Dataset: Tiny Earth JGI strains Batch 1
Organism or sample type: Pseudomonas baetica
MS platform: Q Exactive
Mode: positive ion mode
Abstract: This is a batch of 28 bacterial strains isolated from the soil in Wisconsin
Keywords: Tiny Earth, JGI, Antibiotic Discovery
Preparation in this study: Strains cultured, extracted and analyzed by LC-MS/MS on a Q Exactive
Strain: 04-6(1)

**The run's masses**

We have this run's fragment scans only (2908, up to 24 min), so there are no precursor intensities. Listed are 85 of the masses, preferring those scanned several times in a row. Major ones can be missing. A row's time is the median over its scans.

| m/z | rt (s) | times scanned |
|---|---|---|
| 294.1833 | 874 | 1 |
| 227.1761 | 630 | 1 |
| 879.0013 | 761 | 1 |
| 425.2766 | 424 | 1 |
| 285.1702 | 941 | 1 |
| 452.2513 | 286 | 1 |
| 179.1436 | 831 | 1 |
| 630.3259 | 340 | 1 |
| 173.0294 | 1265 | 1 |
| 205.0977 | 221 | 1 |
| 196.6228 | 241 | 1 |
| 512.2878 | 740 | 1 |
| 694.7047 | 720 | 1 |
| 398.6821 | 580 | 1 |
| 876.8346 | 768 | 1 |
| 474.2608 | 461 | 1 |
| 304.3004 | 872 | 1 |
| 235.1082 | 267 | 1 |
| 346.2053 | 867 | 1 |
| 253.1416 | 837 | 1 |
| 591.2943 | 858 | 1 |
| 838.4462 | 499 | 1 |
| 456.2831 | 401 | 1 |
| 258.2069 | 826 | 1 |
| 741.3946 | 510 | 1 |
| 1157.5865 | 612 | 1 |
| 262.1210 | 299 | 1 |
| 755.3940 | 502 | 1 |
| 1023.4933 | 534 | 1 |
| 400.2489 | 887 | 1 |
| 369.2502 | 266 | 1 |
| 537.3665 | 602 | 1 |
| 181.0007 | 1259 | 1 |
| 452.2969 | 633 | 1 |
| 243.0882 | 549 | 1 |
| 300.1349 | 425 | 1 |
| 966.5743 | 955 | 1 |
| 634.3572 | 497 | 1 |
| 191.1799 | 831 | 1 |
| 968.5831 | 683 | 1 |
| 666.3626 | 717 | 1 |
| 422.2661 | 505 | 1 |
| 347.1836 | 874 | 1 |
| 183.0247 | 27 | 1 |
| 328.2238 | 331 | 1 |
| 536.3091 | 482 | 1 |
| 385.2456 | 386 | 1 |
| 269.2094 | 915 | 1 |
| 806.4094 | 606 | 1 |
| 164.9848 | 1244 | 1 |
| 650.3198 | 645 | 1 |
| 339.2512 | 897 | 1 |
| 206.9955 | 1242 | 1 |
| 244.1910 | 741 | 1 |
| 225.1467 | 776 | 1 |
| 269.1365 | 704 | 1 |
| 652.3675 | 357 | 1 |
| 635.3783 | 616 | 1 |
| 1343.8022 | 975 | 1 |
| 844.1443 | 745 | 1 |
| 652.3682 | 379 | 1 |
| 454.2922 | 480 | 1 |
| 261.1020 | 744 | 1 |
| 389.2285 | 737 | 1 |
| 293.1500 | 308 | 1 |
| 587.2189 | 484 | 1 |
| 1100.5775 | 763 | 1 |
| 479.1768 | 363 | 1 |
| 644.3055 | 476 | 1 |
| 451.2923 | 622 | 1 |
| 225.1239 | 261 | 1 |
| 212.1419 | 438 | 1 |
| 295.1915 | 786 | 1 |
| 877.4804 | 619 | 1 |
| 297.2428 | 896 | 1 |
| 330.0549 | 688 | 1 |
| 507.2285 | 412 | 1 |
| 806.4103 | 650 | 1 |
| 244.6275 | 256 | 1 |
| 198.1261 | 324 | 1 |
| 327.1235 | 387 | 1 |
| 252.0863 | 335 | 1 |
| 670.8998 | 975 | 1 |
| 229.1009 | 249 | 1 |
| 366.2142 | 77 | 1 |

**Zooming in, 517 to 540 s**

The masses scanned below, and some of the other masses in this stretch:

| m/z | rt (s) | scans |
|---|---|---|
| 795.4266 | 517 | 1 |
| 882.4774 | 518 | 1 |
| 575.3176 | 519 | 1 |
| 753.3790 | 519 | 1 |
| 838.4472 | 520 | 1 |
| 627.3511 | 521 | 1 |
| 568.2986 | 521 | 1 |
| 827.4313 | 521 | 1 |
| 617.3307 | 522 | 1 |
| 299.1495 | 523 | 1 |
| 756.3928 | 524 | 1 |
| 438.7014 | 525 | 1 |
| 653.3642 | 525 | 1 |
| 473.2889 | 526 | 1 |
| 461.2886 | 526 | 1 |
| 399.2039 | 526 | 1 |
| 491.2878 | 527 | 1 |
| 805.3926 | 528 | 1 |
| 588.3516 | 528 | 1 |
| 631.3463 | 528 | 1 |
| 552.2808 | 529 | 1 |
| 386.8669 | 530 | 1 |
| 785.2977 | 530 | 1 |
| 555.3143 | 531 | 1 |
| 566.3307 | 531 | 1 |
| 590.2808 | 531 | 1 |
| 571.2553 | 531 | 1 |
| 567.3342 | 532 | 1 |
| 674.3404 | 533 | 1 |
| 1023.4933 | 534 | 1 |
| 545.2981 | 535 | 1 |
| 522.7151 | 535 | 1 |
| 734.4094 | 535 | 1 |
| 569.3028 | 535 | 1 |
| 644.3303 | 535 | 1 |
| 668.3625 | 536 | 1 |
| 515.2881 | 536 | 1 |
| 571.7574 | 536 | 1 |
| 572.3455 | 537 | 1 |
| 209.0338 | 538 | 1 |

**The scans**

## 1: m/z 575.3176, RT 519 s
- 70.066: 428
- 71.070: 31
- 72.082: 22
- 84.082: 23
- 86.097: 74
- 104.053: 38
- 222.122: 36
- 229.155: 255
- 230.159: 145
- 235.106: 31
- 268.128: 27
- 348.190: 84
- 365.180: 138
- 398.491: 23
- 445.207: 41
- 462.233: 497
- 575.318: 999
Ion formula probably C26H44N6NaO7+.
Peaks: m/z 70.066 C4H8N+; m/z 72.082 C4H10N+; m/z 84.082 C5H10N+; m/z 86.097 C5H12N+; m/z 222.122 C9H17N3NaO2+; m/z 229.155 C11H21N2O3+; m/z 230.159 C7H21N5NaO2+; m/z 235.106 C10H16N2NaO3+; m/z 268.128 C10H19N3NaO4+; m/z 445.207 C20H30N4NaO6+; m/z 462.233 C20H33N5NaO6+; m/z 575.318 C26H44N6NaO7+ precursor

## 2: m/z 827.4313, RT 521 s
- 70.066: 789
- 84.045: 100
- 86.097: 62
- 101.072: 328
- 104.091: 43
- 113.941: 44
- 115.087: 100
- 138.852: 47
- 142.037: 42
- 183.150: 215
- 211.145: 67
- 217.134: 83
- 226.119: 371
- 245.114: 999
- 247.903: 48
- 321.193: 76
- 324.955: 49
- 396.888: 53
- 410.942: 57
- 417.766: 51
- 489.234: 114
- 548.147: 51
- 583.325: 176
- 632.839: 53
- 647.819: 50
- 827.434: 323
Fragments with one fitting formula: 115.087 C5H11N2O+, 101.072 C4H9N2O+, 86.097 C5H12N+. No formula scored well. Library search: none.

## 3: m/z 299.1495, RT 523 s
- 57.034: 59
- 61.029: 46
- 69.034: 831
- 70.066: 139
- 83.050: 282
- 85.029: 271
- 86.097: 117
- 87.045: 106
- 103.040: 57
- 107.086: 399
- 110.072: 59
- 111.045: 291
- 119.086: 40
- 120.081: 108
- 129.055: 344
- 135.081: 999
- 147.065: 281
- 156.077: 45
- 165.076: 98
Fragments with one fitting formula: 147.065 C6H11O4+, 135.081 C9H11O+, 129.055 C6H9O3+, 120.081 C8H10N+, 111.045 C6H7O2+, 110.072 C5H8N3+, 107.086 C8H11+, 103.040 C4H7O3+, 87.045 C4H7O2+, 86.097 C5H12N+, 85.029 C4H5O2+. No formula scored well. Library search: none.

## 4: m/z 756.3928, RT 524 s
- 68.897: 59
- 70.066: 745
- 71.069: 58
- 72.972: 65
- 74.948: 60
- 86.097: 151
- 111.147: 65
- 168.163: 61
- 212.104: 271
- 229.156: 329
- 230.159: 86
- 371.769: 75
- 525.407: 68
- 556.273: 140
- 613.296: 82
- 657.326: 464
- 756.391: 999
Ion formula probably C35H55N7NaO10+. Another ion of the same compound would help confirm this.
Peaks: m/z 70.066 C4H8N+; m/z 86.097 C5H12N+; m/z 212.104 C9H14N3O3+; m/z 229.156 C11H21N2O3+; m/z 613.296 C28H42N6NaO8+; m/z 756.391 C35H55N7NaO10+ precursor

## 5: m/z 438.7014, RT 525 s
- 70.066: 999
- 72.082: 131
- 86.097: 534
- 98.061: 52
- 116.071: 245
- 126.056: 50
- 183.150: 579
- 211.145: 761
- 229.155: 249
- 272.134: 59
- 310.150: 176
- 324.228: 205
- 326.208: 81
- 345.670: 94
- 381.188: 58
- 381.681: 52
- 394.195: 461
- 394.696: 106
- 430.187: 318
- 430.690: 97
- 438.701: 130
Fragments with one fitting formula: 116.071 C5H10NO2+, 98.061 C5H8NO+, 86.097 C5H12N+. Commonly read as 86.097 (leucine or isoleucine immonium), though other structures fit. No formula scored well. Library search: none.

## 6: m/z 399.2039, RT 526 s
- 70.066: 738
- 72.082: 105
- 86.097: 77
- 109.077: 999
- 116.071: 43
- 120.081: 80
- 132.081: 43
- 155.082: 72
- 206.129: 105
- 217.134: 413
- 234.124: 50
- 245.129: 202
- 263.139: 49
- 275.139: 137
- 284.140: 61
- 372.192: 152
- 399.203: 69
C21H27N4O4+; most likely C21H26N4O4 as [M+H]+. No structure assigned. This scan alone may not settle the call.
Peaks: m/z 70.066 C4H8N+; m/z 72.082 C4H10N+; m/z 86.097 C5H12N+; m/z 109.077 C6H9N2+; m/z 116.071 C5H10NO2+; m/z 120.081 C8H10N+; m/z 132.081 C9H10N+; m/z 155.082 C7H11N2O2+; m/z 206.129 C11H16N3O+; m/z 217.134 C13H17N2O+; m/z 234.124 C12H16N3O2+; m/z 245.129 C14H17N2O2+; m/z 263.139 C14H19N2O3+; m/z 275.139 C15H19N2O3+; m/z 284.140 C16H18N3O2+; m/z 372.192 C20H26N3O4+ loss of HCN; m/z 399.203 C21H27N4O4+ precursor

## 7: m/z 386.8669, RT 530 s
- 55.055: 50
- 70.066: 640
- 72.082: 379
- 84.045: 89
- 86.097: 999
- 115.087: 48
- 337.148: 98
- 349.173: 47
Fragments with one fitting formula: 86.097 C5H12N+, 84.045 C4H6NO+. Commonly read as 86.097 (leucine or isoleucine immonium), though other structures fit. No formula scored well. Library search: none.

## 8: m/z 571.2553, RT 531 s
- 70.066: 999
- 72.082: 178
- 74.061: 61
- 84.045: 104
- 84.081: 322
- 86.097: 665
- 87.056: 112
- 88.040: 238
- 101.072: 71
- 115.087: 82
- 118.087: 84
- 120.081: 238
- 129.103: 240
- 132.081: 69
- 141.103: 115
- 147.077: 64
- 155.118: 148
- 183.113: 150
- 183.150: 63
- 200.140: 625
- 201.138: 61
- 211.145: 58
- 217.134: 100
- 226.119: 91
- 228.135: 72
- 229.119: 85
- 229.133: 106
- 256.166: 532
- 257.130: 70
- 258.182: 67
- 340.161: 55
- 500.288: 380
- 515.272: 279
Ion formula probably C24H39N6O8S+. This spectrum alone may not be enough to confirm it.
Peaks: m/z 70.066 C4H8N+; m/z 72.082 C4H10N+; m/z 74.061 C3H8NO+; m/z 84.045 C4H6NO+; m/z 84.081 C5H10N+; m/z 86.097 C5H12N+; m/z 87.056 C3H7N2O+; m/z 88.040 C3H6NO2+; m/z 101.072 C4H9N2O+; m/z 115.087 C5H11N2O+; m/z 118.087 C5H12NO2+; m/z 120.081 C8H10N+; m/z 129.103 C6H13N2O+; m/z 132.081 C9H10N+; m/z 141.103 C7H13N2O+; m/z 147.077 C5H11N2O3+; m/z 155.118 C8H15N2O+; m/z 183.113 C9H15N2O2+; m/z 183.150 C10H19N2O+; m/z 200.140 C9H18N3O2+; m/z 201.138 C13H17N2+; m/z 211.145 C11H19N2O2+; m/z 217.134 C13H17N2O+; m/z 226.119 C10H16N3O3+; m/z 228.135 C10H18N3O3+; m/z 229.119 C10H17N2O4+; m/z 229.133 C14H17N2O+; m/z 256.166 C12H22N3O3+; m/z 258.182 C12H24N3O3+

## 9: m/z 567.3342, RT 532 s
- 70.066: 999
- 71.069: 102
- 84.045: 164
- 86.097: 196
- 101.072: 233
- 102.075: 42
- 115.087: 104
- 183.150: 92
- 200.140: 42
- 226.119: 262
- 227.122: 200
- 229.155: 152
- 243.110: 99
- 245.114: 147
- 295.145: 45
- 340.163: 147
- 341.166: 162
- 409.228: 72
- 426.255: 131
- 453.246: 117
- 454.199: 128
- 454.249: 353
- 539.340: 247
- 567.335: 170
C26H44N7O7+; most likely C26H43N7O7 as [M+H]+. No structure assigned. Class: Carboxylic acids and derivatives. The selected precursor is its M+1 isotope peak.

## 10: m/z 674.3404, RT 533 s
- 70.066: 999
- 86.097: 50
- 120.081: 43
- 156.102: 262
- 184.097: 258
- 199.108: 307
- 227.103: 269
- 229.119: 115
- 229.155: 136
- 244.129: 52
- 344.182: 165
Ion formula probably C33H48N5O10+.
Peaks: m/z 70.066 C4H8N+; m/z 86.097 C5H12N+; m/z 120.081 C8H10N+; m/z 156.102 C8H14NO2+; m/z 184.097 C9H14NO3+; m/z 199.108 C9H15N2O3+; m/z 227.103 C10H15N2O4+; m/z 229.119 C10H17N2O4+; m/z 229.155 C11H21N2O3+; m/z 244.129 C10H18N3O4+; m/z 344.182 C15H26N3O6+

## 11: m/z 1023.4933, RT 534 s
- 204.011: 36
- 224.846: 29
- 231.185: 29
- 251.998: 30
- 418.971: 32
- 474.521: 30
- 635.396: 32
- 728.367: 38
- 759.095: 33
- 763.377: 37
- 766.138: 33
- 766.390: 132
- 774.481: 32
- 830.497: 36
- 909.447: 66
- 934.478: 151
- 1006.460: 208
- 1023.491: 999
Ion formula probably C50H68N10NaO12+. This scan alone may not settle the call.

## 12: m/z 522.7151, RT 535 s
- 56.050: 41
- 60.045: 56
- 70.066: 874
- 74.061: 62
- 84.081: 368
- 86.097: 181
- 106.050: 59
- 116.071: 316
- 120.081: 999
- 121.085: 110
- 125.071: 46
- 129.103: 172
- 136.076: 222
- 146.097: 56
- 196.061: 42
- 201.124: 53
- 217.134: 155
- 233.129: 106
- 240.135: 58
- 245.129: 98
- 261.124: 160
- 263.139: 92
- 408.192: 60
Fragments with one fitting formula: 146.097 C10H12N+, 136.076 C8H10NO+, 129.103 C6H13N2O+, 120.081 C8H10N+, 116.071 C5H10NO2+, 106.050 C3H8NO3+, 86.097 C5H12N+, 84.081 C5H10N+. Commonly read as 136.076 (tyrosine immonium), 120.081 (phenylalanine immonium), 86.097 (leucine or isoleucine immonium), though other structures fit. No formula scored well. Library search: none.

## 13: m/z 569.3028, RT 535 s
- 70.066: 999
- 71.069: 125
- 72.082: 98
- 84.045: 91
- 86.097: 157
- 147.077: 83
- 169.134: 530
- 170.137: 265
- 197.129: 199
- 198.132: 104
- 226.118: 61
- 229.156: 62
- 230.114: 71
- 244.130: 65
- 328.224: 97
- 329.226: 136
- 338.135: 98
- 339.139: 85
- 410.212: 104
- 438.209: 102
Ion formula probably C26H42N5O9+. The selected precursor is its M+1 isotope peak.

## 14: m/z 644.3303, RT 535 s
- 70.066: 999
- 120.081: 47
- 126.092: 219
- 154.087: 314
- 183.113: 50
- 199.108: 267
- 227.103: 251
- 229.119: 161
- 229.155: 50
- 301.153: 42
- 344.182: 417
Fragments with one fitting formula: 154.087 C8H12NO2+, 126.092 C7H12NO+. No formula scored well. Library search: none.

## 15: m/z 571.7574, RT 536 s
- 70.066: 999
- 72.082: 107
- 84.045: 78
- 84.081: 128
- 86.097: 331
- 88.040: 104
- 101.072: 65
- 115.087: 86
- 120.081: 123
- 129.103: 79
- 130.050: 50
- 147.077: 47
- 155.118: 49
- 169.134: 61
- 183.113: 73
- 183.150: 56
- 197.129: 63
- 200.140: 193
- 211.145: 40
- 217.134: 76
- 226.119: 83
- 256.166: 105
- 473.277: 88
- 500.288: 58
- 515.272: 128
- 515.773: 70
Fragments with one fitting formula: 169.134 C9H17N2O+, 129.103 C6H13N2O+, 120.081 C8H10N+, 115.087 C5H11N2O+, 101.072 C4H9N2O+, 88.040 C3H6NO2+, 86.097 C5H12N+, 84.081 C5H10N+, 84.045 C4H6NO+. Commonly read as 86.097 (leucine or isoleucine immonium), though other structures fit. No formula scored well. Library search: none.

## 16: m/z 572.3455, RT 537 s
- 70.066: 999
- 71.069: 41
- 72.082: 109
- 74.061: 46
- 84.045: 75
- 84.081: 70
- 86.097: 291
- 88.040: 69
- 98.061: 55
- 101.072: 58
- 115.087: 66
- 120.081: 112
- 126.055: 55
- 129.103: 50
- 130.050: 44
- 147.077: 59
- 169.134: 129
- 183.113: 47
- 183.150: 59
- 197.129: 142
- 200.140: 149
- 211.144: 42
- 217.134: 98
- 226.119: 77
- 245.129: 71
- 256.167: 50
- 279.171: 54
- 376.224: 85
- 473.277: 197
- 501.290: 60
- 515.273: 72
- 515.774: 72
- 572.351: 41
Tentatively CC(C)CC(NC(=O)C(Cc1ccccc1)NC(=O)C1CCCN1C(=O)C1CCCN1C(=O)C(N)C(C)C)C(=O)O or a related isomer (C30H45N5O6, [M+H]+).
Peaks: m/z 70.066 C4H8N+; m/z 72.082 C4H10N+; m/z 74.061 C3H8NO+; m/z 84.045 C4H6NO+; m/z 84.081 C5H10N+; m/z 86.097 C5H12N+; m/z 88.040 C3H6NO2+; m/z 98.061 C5H8NO+; m/z 101.072 C4H9N2O+; m/z 115.087 C5H11N2O+; m/z 120.081 C8H10N+; m/z 126.055 C6H8NO2+; m/z 129.103 C6H13N2O+; m/z 130.050 C5H8NO3+; m/z 147.077 C5H11N2O3+; m/z 169.134 C9H17N2O+; m/z 183.113 C9H15N2O2+; m/z 183.150 C10H19N2O+; m/z 197.129 C10H17N2O2+; m/z 200.140 C9H18N3O2+; m/z 211.144 C11H19N2O2+; m/z 217.134 C13H17N2O+; m/z 226.119 C10H16N3O3+; m/z 245.129 C14H17N2O2+; m/z 256.167 C12H22N3O3+; m/z 279.171 C15H23N2O3+; m/z 376.224 C20H30N3O4+; m/z 473.277 C25H37N4O5+ loss of C5H9NO; m/z 572.351 C30H46N5O6+ precursor
Candidates for C30H45N5O6 [M+H]+, with the chance of each: CC(C)CC(NC(=O)C(Cc1ccccc1)NC(=O)C1CCCN1C(=O)C1CCCN1C(=O)C(N)C(C)C)C(=O)O 0.12; CCC(C)C(NC(=O)C(Cc1ccccc1)NC(=O)C1CCCN1C(=O)C1CCCN1C(=O)C(N)C(C)C)C(=O)O (in silico) 0.06; not listed 0.82

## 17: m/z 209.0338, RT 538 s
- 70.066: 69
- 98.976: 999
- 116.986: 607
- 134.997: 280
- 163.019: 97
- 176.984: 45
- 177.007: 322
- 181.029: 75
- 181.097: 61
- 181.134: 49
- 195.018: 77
Reads as calcium adduct ion (CaC5H13O6+).

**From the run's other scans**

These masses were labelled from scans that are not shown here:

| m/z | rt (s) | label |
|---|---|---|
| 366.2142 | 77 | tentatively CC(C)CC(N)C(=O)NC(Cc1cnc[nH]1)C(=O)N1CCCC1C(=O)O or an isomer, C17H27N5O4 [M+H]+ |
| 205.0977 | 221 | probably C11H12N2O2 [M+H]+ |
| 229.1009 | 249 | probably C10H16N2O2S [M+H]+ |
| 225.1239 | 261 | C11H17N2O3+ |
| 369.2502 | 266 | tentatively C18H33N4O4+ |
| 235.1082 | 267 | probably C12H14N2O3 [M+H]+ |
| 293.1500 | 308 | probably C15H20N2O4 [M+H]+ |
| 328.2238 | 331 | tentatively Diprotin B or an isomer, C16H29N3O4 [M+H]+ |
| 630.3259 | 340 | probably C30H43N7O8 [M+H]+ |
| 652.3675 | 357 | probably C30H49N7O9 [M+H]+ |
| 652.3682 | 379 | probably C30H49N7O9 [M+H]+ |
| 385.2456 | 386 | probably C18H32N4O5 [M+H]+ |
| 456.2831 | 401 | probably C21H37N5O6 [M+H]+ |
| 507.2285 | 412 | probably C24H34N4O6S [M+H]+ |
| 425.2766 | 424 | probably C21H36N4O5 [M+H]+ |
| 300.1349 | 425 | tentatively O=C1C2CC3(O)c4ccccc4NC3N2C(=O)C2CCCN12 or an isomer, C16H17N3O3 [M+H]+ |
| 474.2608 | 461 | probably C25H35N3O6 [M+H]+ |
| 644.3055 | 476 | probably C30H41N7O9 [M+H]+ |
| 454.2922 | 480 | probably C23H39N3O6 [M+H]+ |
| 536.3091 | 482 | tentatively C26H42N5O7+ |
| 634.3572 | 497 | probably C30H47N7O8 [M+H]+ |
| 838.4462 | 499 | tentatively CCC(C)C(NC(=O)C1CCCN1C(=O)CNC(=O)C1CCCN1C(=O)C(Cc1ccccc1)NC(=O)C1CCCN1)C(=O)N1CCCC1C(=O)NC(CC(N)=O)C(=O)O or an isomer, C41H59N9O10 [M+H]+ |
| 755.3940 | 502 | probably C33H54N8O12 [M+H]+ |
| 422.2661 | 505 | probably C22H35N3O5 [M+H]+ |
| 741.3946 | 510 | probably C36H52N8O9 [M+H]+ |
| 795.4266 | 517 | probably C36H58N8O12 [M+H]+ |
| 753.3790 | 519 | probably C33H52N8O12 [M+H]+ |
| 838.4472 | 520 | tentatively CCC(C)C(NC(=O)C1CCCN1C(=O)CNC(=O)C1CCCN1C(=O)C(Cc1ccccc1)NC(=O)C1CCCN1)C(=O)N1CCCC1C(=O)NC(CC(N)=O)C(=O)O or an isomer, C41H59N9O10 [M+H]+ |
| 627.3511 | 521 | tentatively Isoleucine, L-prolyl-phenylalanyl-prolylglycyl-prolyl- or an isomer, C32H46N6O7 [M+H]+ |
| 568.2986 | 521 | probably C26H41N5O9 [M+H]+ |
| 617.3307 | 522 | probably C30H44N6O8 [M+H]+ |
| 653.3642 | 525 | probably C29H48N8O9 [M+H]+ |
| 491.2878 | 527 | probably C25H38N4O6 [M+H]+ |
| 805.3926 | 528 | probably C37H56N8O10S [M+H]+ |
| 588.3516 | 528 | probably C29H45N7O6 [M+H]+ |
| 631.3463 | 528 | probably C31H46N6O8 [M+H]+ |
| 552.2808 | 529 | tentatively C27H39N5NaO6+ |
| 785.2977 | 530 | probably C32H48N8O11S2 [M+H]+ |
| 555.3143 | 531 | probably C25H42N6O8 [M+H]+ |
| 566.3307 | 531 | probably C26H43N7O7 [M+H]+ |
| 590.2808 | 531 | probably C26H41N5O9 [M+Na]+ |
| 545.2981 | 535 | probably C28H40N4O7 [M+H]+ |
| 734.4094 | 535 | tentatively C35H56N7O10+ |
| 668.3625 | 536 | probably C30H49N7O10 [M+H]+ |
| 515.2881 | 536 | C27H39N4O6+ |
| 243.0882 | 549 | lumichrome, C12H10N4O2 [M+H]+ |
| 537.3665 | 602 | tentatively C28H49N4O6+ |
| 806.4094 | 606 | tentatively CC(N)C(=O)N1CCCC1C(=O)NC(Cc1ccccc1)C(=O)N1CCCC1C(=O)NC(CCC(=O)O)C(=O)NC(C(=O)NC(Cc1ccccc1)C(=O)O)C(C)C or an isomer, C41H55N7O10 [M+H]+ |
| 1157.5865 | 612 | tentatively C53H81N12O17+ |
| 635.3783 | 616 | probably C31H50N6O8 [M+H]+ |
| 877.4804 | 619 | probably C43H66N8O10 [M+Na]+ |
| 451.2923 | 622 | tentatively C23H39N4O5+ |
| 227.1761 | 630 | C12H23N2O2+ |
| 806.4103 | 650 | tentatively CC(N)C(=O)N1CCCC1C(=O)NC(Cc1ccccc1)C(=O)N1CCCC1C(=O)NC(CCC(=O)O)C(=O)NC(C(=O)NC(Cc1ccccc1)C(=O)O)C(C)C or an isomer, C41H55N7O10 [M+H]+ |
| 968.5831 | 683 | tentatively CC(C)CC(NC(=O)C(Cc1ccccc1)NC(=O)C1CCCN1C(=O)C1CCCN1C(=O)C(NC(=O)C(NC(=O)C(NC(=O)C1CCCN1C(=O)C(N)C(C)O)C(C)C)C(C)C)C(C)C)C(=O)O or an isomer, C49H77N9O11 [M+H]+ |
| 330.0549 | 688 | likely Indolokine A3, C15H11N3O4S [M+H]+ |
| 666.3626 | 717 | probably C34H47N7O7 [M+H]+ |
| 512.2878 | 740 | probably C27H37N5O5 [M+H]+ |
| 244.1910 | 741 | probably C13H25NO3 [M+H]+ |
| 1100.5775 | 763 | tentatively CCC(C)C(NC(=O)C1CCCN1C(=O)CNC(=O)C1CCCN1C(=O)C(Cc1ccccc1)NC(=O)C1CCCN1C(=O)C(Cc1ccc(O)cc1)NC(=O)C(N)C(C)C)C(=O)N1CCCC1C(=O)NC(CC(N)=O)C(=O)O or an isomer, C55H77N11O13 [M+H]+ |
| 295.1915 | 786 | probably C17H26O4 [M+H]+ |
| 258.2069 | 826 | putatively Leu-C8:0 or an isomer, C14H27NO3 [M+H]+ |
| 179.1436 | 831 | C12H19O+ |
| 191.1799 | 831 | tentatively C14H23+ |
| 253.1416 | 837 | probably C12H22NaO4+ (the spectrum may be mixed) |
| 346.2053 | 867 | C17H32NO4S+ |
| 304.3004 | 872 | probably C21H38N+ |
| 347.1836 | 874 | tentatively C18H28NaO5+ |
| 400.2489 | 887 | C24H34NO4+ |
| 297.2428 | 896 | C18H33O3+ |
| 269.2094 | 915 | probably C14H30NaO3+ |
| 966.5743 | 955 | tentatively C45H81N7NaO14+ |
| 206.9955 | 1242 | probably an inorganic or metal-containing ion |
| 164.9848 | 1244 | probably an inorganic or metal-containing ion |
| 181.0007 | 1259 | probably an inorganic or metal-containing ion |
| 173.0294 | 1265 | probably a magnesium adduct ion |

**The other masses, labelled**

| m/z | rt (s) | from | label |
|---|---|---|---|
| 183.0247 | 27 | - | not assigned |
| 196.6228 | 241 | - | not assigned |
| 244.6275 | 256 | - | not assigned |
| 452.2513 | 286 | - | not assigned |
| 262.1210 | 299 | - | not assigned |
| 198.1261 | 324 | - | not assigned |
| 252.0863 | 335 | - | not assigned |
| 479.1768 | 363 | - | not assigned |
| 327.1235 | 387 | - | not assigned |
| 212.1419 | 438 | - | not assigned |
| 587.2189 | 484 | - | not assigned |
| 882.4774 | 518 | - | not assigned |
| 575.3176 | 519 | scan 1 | tentatively C26H44N6NaO7+ |
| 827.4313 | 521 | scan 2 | not assigned |
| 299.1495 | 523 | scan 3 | not assigned |
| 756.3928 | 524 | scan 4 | tentatively C35H55N7NaO10+ |
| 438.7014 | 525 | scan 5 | not assigned |
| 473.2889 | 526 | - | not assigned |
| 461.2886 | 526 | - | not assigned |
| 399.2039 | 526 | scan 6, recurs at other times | probably C21H26N4O4 [M+H]+ (perhaps background, or a peak's tail) |
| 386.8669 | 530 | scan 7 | not assigned |
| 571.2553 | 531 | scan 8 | tentatively C24H39N6O8S+ |
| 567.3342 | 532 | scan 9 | perhaps an isotope peak of C26H44N7O7+ |
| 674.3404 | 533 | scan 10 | tentatively C33H48N5O10+ |
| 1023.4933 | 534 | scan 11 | tentatively C50H68N10NaO12+ |
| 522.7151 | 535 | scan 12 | not assigned |
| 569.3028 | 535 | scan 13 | perhaps an isotope peak of C26H42N5O9+ |
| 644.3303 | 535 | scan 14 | not assigned |
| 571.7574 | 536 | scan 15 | not assigned |
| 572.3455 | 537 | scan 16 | tentatively CC(C)CC(NC(=O)C(Cc1ccccc1)NC(=O)C1CCCN1C(=O)C1CCCN1C(=O)C(N)C(C)C)C(=O)O or an isomer, C30H45N5O6 [M+H]+ |
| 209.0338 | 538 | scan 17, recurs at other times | probably a calcium adduct ion (perhaps background, or a peak's tail) |
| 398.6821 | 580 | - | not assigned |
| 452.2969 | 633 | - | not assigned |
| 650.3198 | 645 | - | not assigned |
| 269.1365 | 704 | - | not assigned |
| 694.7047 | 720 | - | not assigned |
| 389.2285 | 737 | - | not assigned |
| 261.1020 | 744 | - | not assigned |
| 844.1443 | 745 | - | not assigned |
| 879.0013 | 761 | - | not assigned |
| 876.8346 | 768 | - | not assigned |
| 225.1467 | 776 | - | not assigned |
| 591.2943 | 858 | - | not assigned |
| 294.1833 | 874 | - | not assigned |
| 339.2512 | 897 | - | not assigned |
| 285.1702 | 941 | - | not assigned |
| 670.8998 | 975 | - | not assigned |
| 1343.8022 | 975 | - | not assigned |